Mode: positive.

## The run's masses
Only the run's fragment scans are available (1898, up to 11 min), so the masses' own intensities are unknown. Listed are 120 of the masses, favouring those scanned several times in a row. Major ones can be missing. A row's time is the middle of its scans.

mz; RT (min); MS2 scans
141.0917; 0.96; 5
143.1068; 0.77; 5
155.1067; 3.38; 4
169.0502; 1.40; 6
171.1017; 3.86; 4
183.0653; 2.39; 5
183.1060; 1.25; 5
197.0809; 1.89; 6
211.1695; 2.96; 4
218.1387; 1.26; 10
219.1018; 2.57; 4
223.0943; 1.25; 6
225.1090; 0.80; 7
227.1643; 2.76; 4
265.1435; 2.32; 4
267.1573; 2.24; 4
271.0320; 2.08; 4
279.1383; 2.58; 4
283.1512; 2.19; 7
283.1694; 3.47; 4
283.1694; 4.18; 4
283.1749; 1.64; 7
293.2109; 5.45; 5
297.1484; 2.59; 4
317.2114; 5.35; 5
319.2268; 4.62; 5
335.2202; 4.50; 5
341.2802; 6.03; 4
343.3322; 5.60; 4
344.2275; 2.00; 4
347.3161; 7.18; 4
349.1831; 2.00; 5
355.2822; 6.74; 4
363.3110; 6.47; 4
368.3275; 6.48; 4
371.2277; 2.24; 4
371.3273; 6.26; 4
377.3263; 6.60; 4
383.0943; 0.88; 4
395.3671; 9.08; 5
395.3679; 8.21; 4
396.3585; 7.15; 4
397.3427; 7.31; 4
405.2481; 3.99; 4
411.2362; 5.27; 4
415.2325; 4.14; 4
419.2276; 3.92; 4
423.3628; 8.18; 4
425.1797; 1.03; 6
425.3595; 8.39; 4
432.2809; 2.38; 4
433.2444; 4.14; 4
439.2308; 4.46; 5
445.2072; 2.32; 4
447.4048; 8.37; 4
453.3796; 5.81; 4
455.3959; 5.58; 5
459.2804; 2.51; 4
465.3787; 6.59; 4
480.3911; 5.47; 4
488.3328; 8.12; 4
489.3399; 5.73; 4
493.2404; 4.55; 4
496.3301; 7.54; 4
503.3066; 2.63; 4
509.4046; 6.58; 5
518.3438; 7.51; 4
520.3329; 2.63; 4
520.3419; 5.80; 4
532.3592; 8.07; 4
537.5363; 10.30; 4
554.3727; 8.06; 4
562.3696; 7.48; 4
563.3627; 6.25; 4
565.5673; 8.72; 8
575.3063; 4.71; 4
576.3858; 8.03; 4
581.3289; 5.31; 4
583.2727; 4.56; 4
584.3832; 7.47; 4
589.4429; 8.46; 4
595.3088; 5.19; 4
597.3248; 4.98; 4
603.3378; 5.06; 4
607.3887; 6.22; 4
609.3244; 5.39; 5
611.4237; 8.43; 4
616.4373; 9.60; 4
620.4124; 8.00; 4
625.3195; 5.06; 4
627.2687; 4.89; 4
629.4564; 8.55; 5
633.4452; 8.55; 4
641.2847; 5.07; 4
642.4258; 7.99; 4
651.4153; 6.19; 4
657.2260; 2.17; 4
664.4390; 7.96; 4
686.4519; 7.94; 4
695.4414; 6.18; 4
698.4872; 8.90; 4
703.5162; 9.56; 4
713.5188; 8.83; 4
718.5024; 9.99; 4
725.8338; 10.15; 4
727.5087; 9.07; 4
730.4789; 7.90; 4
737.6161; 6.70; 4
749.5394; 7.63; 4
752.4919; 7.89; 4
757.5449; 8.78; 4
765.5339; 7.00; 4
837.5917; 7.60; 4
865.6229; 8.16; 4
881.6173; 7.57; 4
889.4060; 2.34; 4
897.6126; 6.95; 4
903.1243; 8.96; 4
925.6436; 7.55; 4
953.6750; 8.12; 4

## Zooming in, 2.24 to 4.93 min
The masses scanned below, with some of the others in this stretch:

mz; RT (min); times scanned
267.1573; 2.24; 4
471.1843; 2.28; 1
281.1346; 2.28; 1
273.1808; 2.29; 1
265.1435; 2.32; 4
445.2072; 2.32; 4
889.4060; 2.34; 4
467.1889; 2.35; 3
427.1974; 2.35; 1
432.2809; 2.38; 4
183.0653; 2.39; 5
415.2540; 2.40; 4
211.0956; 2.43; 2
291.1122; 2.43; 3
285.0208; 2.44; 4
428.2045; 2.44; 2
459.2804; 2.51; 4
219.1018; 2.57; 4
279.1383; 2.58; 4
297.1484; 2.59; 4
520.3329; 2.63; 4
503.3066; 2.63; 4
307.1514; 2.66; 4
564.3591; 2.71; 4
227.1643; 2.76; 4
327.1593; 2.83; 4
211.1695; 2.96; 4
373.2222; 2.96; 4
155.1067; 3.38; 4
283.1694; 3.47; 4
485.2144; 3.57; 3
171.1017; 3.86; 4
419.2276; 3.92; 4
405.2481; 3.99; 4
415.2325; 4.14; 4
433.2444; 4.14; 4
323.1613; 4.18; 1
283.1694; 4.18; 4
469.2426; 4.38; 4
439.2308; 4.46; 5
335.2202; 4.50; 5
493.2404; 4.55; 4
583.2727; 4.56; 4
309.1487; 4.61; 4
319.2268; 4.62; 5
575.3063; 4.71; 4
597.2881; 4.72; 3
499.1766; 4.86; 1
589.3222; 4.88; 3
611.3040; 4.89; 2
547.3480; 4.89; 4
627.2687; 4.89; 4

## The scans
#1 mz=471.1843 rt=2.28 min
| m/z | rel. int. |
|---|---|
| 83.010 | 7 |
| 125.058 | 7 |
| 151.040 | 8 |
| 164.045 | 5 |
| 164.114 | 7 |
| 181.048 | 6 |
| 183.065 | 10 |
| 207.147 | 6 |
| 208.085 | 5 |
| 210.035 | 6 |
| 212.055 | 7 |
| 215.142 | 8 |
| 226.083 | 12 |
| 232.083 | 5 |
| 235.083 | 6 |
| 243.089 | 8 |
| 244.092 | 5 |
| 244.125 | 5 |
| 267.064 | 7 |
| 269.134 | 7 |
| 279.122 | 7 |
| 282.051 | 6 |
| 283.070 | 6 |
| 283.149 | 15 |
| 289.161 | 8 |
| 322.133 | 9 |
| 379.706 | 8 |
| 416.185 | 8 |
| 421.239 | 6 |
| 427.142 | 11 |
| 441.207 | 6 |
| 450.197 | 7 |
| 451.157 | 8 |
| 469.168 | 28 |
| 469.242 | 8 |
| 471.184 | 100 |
Ion formula probably C20H32NaO11+. Another ion of the same compound would help confirm this.

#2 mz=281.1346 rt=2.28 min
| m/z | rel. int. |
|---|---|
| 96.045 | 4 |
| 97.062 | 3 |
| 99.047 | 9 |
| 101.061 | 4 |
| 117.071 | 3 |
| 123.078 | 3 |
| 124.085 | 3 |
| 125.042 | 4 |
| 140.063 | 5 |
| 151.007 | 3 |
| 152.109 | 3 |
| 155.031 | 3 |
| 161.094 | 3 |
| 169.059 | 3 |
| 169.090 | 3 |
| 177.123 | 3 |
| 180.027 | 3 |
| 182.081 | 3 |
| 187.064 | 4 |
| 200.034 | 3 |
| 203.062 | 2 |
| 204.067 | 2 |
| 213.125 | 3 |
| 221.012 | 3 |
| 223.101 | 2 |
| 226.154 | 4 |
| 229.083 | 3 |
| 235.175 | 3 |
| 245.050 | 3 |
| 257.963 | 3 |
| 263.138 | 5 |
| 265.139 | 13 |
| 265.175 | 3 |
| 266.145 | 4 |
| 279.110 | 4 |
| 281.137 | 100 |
Ion formula probably C13H22NaO5+. Another ion of the same compound would help confirm this.

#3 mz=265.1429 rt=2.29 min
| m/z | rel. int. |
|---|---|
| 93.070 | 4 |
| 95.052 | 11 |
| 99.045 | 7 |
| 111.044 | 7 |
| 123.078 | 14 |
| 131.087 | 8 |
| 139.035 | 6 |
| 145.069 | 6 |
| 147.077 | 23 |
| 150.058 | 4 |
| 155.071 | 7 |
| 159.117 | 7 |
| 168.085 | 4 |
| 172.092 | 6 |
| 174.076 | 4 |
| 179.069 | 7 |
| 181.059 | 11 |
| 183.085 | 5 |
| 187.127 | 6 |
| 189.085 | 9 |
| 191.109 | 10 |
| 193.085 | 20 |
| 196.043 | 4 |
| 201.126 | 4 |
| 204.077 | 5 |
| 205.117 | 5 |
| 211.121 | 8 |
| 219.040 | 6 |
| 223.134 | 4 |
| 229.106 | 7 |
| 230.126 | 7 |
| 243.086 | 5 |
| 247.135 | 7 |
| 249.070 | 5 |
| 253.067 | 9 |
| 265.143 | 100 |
Ion formula C15H21O4+; adduct and structure open.

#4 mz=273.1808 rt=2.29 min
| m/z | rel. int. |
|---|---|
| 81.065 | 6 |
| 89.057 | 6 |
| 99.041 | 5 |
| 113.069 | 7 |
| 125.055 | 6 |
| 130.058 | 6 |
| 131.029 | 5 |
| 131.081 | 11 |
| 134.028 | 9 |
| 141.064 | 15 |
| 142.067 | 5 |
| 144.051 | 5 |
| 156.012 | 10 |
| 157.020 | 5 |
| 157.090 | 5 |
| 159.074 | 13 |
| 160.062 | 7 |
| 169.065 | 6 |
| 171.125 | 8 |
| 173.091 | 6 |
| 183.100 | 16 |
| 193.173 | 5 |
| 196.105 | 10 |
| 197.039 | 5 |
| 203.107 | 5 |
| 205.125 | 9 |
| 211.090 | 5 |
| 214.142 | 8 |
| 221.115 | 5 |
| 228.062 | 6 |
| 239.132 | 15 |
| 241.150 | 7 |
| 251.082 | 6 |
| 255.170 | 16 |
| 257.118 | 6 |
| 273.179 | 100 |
Ion formula probably C13H25N2O4+.

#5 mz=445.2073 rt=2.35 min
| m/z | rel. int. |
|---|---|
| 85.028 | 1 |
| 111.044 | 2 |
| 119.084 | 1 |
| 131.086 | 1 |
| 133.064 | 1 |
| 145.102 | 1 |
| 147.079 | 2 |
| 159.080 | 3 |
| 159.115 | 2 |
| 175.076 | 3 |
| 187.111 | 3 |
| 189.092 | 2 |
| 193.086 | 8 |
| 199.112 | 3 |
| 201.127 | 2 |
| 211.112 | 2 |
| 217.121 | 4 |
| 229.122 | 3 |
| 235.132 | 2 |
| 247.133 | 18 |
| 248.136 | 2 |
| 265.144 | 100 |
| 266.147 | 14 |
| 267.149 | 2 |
[M+H]+ of C21H32O10; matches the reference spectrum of CC(C=CC1(O)C2(C)COC1(C)CC(OC1OC(CO)C(O)C(O)C1O)C2)=CC(=O)O. Regioisomers cannot be ruled out by MS2. Compound class: Prenol lipids.
Peaks: 85.028 C4H5O2+; 111.044 C6H7O2+; 187.111 C13H15O+; 193.086 C11H13O3+; 199.112 C14H15O+; 211.112 C15H15O+; 217.121 C14H17O2+; 229.122 C15H17O2+; 235.132 C14H19O3+; 247.133 C15H19O3+; 265.144 C15H21O4+

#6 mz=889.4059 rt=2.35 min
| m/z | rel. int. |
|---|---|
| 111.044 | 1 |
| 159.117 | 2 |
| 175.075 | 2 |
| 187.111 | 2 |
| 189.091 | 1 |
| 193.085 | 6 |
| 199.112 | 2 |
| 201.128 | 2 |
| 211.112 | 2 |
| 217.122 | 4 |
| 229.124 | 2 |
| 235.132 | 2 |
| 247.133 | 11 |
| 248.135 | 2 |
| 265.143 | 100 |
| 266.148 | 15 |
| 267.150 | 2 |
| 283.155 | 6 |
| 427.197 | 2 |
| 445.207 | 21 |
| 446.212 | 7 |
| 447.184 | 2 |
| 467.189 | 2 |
Elutes with scan 5, and together they fit one molecule, C21H32O10, as [M+H]+ there and [2M+H]+ here. So this ion is probably C42H65O20+.
Peaks: 193.085 C11H13O3+; 247.133 C15H19O3+; 265.143 C15H21O4+; 283.155 C15H23O5+; 445.207 C21H33O10+

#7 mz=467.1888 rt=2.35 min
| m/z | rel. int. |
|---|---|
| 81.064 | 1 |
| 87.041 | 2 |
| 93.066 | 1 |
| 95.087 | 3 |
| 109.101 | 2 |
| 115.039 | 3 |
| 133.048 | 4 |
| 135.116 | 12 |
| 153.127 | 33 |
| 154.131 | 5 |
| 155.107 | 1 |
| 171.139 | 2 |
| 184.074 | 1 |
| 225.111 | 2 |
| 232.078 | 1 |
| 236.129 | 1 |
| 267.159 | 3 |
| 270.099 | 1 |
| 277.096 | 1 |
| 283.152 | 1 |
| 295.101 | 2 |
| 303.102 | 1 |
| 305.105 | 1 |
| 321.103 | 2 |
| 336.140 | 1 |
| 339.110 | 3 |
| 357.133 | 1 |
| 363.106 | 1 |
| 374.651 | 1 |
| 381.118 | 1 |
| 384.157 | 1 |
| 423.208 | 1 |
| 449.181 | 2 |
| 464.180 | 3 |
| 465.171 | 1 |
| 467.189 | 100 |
Elutes with scan 5, and the two masses fit one molecule, C21H32O10, as [M+H]+ there and [M+Na]+ here. So this ion is probably C21H32NaO10+.
Peaks: 109.101 C8H13+; 115.039 C5H7O3+; 153.127 C10H17O+; 267.159 C15H23O4+; 295.101 C11H19O9+; 467.189 precursor

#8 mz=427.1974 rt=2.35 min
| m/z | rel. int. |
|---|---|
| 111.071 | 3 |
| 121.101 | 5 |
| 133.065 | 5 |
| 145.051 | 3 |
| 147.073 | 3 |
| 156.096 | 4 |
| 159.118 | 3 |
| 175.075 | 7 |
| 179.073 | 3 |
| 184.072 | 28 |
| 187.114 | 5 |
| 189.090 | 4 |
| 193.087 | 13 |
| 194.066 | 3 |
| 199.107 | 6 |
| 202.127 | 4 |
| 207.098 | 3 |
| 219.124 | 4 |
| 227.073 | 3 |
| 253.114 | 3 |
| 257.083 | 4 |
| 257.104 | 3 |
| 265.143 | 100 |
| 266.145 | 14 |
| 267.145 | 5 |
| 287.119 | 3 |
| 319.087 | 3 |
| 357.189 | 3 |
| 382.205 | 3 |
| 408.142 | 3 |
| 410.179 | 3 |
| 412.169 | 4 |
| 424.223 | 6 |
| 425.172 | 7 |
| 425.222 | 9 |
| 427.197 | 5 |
C21H31O9+; most likely C21H30O9 as [M+H]+. No structure assigned. This scan alone may not settle the call.
Peaks: 121.101 C9H13+; 133.065 C9H9O+; 175.075 C11H11O2+; 265.143 C15H21O4+; 427.197 precursor

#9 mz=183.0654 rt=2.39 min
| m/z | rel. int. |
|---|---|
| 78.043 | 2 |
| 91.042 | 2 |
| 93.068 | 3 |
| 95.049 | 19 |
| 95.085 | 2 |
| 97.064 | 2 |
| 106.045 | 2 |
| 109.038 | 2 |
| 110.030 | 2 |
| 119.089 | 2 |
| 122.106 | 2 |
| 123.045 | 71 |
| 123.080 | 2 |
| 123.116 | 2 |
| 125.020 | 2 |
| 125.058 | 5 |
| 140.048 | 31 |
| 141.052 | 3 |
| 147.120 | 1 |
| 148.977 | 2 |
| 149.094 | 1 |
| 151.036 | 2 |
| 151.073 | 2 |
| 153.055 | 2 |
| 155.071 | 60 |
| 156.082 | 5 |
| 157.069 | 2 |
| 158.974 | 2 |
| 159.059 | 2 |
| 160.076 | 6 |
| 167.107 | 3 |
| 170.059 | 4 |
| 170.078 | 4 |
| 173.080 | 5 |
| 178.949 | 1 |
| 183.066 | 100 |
Ion formula C9H11O4+; adduct and structure open. This scan alone may not settle the call.

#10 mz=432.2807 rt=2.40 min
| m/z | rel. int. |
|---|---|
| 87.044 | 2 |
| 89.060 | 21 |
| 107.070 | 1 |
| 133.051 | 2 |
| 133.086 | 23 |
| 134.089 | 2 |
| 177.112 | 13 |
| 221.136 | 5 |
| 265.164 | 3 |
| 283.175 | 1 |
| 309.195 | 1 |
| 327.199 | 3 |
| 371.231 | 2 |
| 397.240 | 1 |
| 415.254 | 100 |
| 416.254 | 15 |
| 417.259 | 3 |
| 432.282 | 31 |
[M+NH4]+ of C18H38O10, probably Nonaethylene glycol, OCCOCCOCCOCCOCCOCCOCCOCCOCCO. Class: Organooxygen compounds.
Structure candidates for C18H38O10 [M+NH4]+, most likely first: Nonaethylene glycol, OCCOCCOCCOCCOCCOCCOCCOCCOCCO: 0.87; none of these: 0.13
Peaks: 89.060 C4H9O2+; 133.086 C6H13O3+; 177.112 C8H17O4+; 415.254 C18H39O10+ (loss of NH3); 432.282 precursor

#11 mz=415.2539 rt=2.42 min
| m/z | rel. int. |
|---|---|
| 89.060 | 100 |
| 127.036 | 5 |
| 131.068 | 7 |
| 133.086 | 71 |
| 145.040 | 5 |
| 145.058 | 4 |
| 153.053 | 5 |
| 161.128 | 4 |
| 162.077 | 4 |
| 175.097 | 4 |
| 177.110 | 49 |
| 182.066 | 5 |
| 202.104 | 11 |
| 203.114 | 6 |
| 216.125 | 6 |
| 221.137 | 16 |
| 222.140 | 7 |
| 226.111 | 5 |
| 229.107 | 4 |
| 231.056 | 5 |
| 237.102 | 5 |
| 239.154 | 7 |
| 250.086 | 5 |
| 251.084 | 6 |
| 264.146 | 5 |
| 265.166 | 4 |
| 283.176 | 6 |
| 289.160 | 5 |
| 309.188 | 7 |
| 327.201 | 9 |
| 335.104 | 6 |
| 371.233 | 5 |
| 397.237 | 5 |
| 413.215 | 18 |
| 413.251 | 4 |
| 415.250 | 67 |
Elutes with scan 10, and the two masses fit one molecule, C18H38O10, as [M+NH4]+ there and [M+H]+ here. Going by this scan only: Small ions: 133.086 C6H13O3+, 89.060 C4H9O2+.

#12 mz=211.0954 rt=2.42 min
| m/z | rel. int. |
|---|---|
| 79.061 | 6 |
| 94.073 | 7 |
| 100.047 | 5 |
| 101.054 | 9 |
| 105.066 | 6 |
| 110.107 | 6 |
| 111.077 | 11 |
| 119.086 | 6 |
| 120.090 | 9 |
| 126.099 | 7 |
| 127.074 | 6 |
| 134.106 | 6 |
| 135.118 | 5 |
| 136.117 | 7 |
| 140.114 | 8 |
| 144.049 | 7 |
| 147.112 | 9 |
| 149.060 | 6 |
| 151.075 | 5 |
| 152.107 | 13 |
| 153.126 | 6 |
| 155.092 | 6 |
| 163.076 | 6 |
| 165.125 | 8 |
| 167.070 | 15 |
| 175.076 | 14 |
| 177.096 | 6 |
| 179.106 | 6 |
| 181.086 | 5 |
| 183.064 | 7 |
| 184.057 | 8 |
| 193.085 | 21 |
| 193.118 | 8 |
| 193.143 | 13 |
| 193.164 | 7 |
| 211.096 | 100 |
Ion formula C11H15O4+; adduct and structure open. This scan alone may not settle the call.

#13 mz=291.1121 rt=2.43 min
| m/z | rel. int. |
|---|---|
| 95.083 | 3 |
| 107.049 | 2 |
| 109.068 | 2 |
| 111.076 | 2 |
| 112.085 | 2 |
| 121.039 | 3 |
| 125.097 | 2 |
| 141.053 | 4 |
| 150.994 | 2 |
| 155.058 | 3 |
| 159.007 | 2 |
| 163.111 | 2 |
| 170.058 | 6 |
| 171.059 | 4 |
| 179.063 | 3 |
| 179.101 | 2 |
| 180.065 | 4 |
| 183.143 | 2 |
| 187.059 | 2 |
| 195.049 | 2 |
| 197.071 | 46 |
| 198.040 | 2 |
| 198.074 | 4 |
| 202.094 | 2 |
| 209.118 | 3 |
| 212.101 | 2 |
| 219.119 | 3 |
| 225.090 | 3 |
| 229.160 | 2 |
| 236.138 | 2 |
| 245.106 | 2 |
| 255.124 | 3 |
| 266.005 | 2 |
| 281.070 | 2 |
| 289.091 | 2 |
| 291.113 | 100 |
C18H15N2O2+; most likely C18H14N2O2 as [M+H]+. No structure assigned. This scan alone may not settle the call.
Structure candidates for C18H14N2O2 [M+H]+, most likely first: Oc1ccc(Cc2nccc3c2[nH]c2ccc(O)cc23)cc1 (in silico): 0.07; Oc1ccc(Cc2nc3cc(O)ccc3c3cc[nH]c23)cc1 (in silico): 0.05; none of these: 0.88
Peaks: 107.049 C7H7O+; 121.039 C6H5N2O+; 197.071 C12H9N2O+ (loss of C6H6O); 225.090 C15H13O2+ (loss of C3H2N2); 291.113 precursor

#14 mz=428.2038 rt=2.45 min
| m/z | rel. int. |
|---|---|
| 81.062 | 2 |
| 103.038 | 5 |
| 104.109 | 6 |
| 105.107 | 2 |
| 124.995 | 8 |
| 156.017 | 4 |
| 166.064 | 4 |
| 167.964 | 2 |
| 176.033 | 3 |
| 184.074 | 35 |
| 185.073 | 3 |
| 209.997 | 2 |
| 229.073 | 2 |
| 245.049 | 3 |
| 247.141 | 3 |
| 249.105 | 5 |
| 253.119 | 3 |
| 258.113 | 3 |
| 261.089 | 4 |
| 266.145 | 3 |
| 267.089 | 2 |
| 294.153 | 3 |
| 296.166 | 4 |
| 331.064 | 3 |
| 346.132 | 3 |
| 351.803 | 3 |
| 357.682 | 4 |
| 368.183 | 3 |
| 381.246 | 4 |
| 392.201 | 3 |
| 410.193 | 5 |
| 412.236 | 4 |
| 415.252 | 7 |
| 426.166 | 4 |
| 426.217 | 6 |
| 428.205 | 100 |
Ion formula probably C17H35NO9P+.

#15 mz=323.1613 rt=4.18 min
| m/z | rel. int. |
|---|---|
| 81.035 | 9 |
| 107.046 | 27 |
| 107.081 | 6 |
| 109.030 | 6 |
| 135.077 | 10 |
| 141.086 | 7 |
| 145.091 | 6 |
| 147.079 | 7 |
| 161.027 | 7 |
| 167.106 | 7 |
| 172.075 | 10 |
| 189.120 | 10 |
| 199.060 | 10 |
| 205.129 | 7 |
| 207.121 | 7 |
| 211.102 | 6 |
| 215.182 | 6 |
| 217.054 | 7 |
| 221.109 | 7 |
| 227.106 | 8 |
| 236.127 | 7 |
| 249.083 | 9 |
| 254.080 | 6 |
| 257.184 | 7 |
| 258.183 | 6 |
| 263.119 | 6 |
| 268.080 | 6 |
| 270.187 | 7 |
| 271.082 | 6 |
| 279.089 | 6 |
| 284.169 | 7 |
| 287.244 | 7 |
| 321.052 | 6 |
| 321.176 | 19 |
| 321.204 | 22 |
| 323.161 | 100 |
Small ions: 107.081 C3H11N2O2+.

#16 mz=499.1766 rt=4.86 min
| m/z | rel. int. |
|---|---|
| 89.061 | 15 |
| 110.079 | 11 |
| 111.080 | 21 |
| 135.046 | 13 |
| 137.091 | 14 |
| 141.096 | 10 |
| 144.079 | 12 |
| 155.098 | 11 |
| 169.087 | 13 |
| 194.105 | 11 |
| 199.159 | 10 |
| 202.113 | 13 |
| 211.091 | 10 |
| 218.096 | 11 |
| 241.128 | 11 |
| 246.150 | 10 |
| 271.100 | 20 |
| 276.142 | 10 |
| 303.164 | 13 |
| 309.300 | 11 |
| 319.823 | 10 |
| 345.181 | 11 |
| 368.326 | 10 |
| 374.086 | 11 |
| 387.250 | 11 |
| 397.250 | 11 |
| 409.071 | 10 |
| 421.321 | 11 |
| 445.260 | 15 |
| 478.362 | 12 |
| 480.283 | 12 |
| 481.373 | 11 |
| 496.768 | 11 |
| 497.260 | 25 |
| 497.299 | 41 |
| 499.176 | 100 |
Ion formula probably C30H27O7+. This scan alone may not settle the call. Some main peaks are unassigned, so the spectrum may be mixed.

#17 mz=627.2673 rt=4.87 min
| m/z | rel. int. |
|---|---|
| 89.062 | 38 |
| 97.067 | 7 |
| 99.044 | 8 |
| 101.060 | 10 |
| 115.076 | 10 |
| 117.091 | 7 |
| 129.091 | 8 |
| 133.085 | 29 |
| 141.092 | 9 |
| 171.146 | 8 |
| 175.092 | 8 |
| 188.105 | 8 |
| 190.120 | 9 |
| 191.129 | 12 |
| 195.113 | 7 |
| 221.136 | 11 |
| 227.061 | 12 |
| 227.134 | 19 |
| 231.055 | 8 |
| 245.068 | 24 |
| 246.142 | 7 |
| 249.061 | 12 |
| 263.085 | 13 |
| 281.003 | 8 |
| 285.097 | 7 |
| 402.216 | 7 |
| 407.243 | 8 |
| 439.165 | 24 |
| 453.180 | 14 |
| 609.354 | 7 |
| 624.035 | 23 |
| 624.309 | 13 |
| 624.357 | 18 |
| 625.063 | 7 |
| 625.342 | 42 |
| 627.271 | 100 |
Ion formula probably C36H39N2O8+. Another ion of the same compound would help confirm this.

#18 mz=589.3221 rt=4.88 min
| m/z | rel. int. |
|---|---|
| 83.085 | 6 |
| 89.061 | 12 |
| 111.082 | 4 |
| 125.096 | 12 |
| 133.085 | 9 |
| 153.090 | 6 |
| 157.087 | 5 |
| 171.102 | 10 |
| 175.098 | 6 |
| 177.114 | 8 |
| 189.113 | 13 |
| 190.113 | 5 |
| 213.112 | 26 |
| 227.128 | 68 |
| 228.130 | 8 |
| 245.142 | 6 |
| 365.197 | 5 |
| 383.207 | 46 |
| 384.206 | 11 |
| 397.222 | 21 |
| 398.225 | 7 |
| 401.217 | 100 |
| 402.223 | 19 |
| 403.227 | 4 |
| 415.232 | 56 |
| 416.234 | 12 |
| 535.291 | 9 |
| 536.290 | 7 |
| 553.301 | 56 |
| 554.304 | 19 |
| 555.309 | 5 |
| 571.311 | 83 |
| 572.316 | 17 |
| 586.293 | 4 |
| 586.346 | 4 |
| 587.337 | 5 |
Ion formula probably C29H49O12+.
Peaks: 83.085 C6H11+; 125.096 C8H13O+; 133.085 C6H13O3+; 153.090 C9H13O2+; 189.113 C9H17O4+; 213.112 C11H17O4+; 227.128 C12H19O4+; 383.207 C20H31O7+; 397.222 C21H33O7+; 401.217 C20H33O8+; 415.232 C21H35O8+; 535.291 C29H43O9+ (loss of 3 H2O); 553.301 C29H45O10+ (loss of 2 H2O); 571.311 C29H47O11+ (loss of H2O)

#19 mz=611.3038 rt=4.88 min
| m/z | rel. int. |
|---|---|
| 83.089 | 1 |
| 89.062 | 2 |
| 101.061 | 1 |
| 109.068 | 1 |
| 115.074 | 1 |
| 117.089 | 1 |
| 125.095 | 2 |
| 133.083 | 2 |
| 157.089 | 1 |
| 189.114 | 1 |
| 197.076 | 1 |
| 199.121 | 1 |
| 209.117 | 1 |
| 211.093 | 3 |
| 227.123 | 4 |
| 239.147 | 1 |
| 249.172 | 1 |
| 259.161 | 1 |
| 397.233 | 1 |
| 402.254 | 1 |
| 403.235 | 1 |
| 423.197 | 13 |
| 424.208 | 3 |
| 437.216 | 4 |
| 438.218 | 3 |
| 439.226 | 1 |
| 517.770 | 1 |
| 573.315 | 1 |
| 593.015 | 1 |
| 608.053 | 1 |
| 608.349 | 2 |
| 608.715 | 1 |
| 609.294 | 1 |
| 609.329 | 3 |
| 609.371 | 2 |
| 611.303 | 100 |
Ion formula probably C29H48NaO12+.
Peaks: 209.117 C12H17O3+; 211.093 C9H16NaO4+; 397.233 C23H34NaO4+; 423.197 C20H32NaO8+; 611.303 precursor

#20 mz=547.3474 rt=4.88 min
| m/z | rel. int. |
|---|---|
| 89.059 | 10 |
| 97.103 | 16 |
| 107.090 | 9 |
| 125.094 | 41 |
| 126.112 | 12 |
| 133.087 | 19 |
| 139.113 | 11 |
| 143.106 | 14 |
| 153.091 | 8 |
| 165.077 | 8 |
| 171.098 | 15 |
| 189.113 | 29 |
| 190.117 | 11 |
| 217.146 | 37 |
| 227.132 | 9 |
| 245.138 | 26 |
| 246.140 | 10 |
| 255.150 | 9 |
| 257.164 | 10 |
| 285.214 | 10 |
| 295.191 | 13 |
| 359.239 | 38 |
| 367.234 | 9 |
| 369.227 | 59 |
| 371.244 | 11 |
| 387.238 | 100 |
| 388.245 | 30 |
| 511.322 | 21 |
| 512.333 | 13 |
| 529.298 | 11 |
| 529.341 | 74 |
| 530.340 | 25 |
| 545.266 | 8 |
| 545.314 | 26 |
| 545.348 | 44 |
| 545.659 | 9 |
Ion formula C28H51O10+; adduct and structure open. This scan alone may not settle the call.

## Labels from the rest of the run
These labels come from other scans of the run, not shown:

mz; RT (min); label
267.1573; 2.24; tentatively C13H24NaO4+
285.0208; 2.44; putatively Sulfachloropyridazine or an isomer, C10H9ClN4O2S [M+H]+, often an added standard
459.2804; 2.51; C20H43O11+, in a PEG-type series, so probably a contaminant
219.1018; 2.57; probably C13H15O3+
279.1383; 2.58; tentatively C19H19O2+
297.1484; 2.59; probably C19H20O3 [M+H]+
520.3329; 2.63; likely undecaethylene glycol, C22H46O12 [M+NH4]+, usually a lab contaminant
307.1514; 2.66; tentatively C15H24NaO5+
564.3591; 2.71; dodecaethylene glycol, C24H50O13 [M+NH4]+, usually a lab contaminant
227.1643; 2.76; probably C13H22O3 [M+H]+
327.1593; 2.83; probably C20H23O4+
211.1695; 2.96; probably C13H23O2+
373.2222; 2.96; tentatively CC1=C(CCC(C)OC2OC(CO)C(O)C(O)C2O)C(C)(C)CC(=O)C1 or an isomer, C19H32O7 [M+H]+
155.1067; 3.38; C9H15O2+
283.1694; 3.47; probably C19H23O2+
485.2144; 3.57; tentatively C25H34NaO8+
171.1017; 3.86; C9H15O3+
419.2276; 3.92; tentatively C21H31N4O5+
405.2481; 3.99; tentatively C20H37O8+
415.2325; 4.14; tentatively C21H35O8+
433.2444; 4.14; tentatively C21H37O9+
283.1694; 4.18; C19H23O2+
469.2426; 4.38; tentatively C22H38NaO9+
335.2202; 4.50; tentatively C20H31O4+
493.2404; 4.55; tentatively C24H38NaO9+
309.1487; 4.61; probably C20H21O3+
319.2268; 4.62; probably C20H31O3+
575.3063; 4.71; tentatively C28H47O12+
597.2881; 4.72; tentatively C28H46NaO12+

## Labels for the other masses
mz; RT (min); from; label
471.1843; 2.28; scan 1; tentatively C20H32NaO11+
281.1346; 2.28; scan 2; tentatively C13H22NaO5+
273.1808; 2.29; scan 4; tentatively C13H25N2O4+
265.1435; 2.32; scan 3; probably C15H21O4+
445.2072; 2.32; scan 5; putatively CC(C=CC1(O)C2(C)COC1(C)CC(OC1OC(CO)C(O)C(O)C1O)C2)=CC(=O)O or an isomer, C21H32O10 [M+H]+
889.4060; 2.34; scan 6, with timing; probably [2M+H]+ of the molecule that gives 445.2072 (C21H32O10)
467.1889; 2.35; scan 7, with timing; probably [M+Na]+ of the molecule that gives 445.2072 (C21H32O10)
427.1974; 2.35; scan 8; probably C21H30O9 [M+H]+
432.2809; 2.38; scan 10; likely Nonaethylene glycol, C18H38O10 [M+NH4]+, usually a lab contaminant
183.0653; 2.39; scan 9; probably C9H11O4+
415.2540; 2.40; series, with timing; probably [M+H]+ of the molecule that gives 432.2809 (likely Nonaethylene glycol), usually a lab contaminant
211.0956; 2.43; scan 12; probably C11H15O4+
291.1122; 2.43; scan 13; probably C18H14N2O2 [M+H]+
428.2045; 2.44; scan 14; tentatively C17H35NO9P+
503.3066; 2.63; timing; probably [M+H]+ of the molecule that gives 520.3329 (likely undecaethylene glycol), usually a lab contaminant
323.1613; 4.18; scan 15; unknown
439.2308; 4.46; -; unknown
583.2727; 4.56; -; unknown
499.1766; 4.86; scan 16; tentatively C30H27O7+ (the spectrum may be mixed)
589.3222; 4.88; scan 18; tentatively C29H49O12+
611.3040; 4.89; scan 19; tentatively C29H48NaO12+
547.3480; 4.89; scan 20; probably C28H51O10+
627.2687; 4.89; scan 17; tentatively C36H39N2O8+

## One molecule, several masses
- At 2.32 min, 3 masses probably come from one molecule, putatively CC(C=CC1(O)C2(C)COC1(C)CC(OC1OC(CO)C(O)C(O)C1O)C2)=CC(=O)O or an isomer (C21H32O10): 445.2072 [M+H]+, 467.1889 [M+Na]+ and 889.4060 [2M+H]+.
- At 2.38 min, 2 masses probably come from one molecule, likely Nonaethylene glycol (C18H38O10), usually a lab contaminant: 432.2809 [M+NH4]+ and 415.2540 [M+H]+.
- At 2.63 min, 2 masses probably come from one molecule, likely undecaethylene glycol (C22H46O12), usually a lab contaminant: 520.3329 [M+NH4]+ and 503.3066 [M+H]+.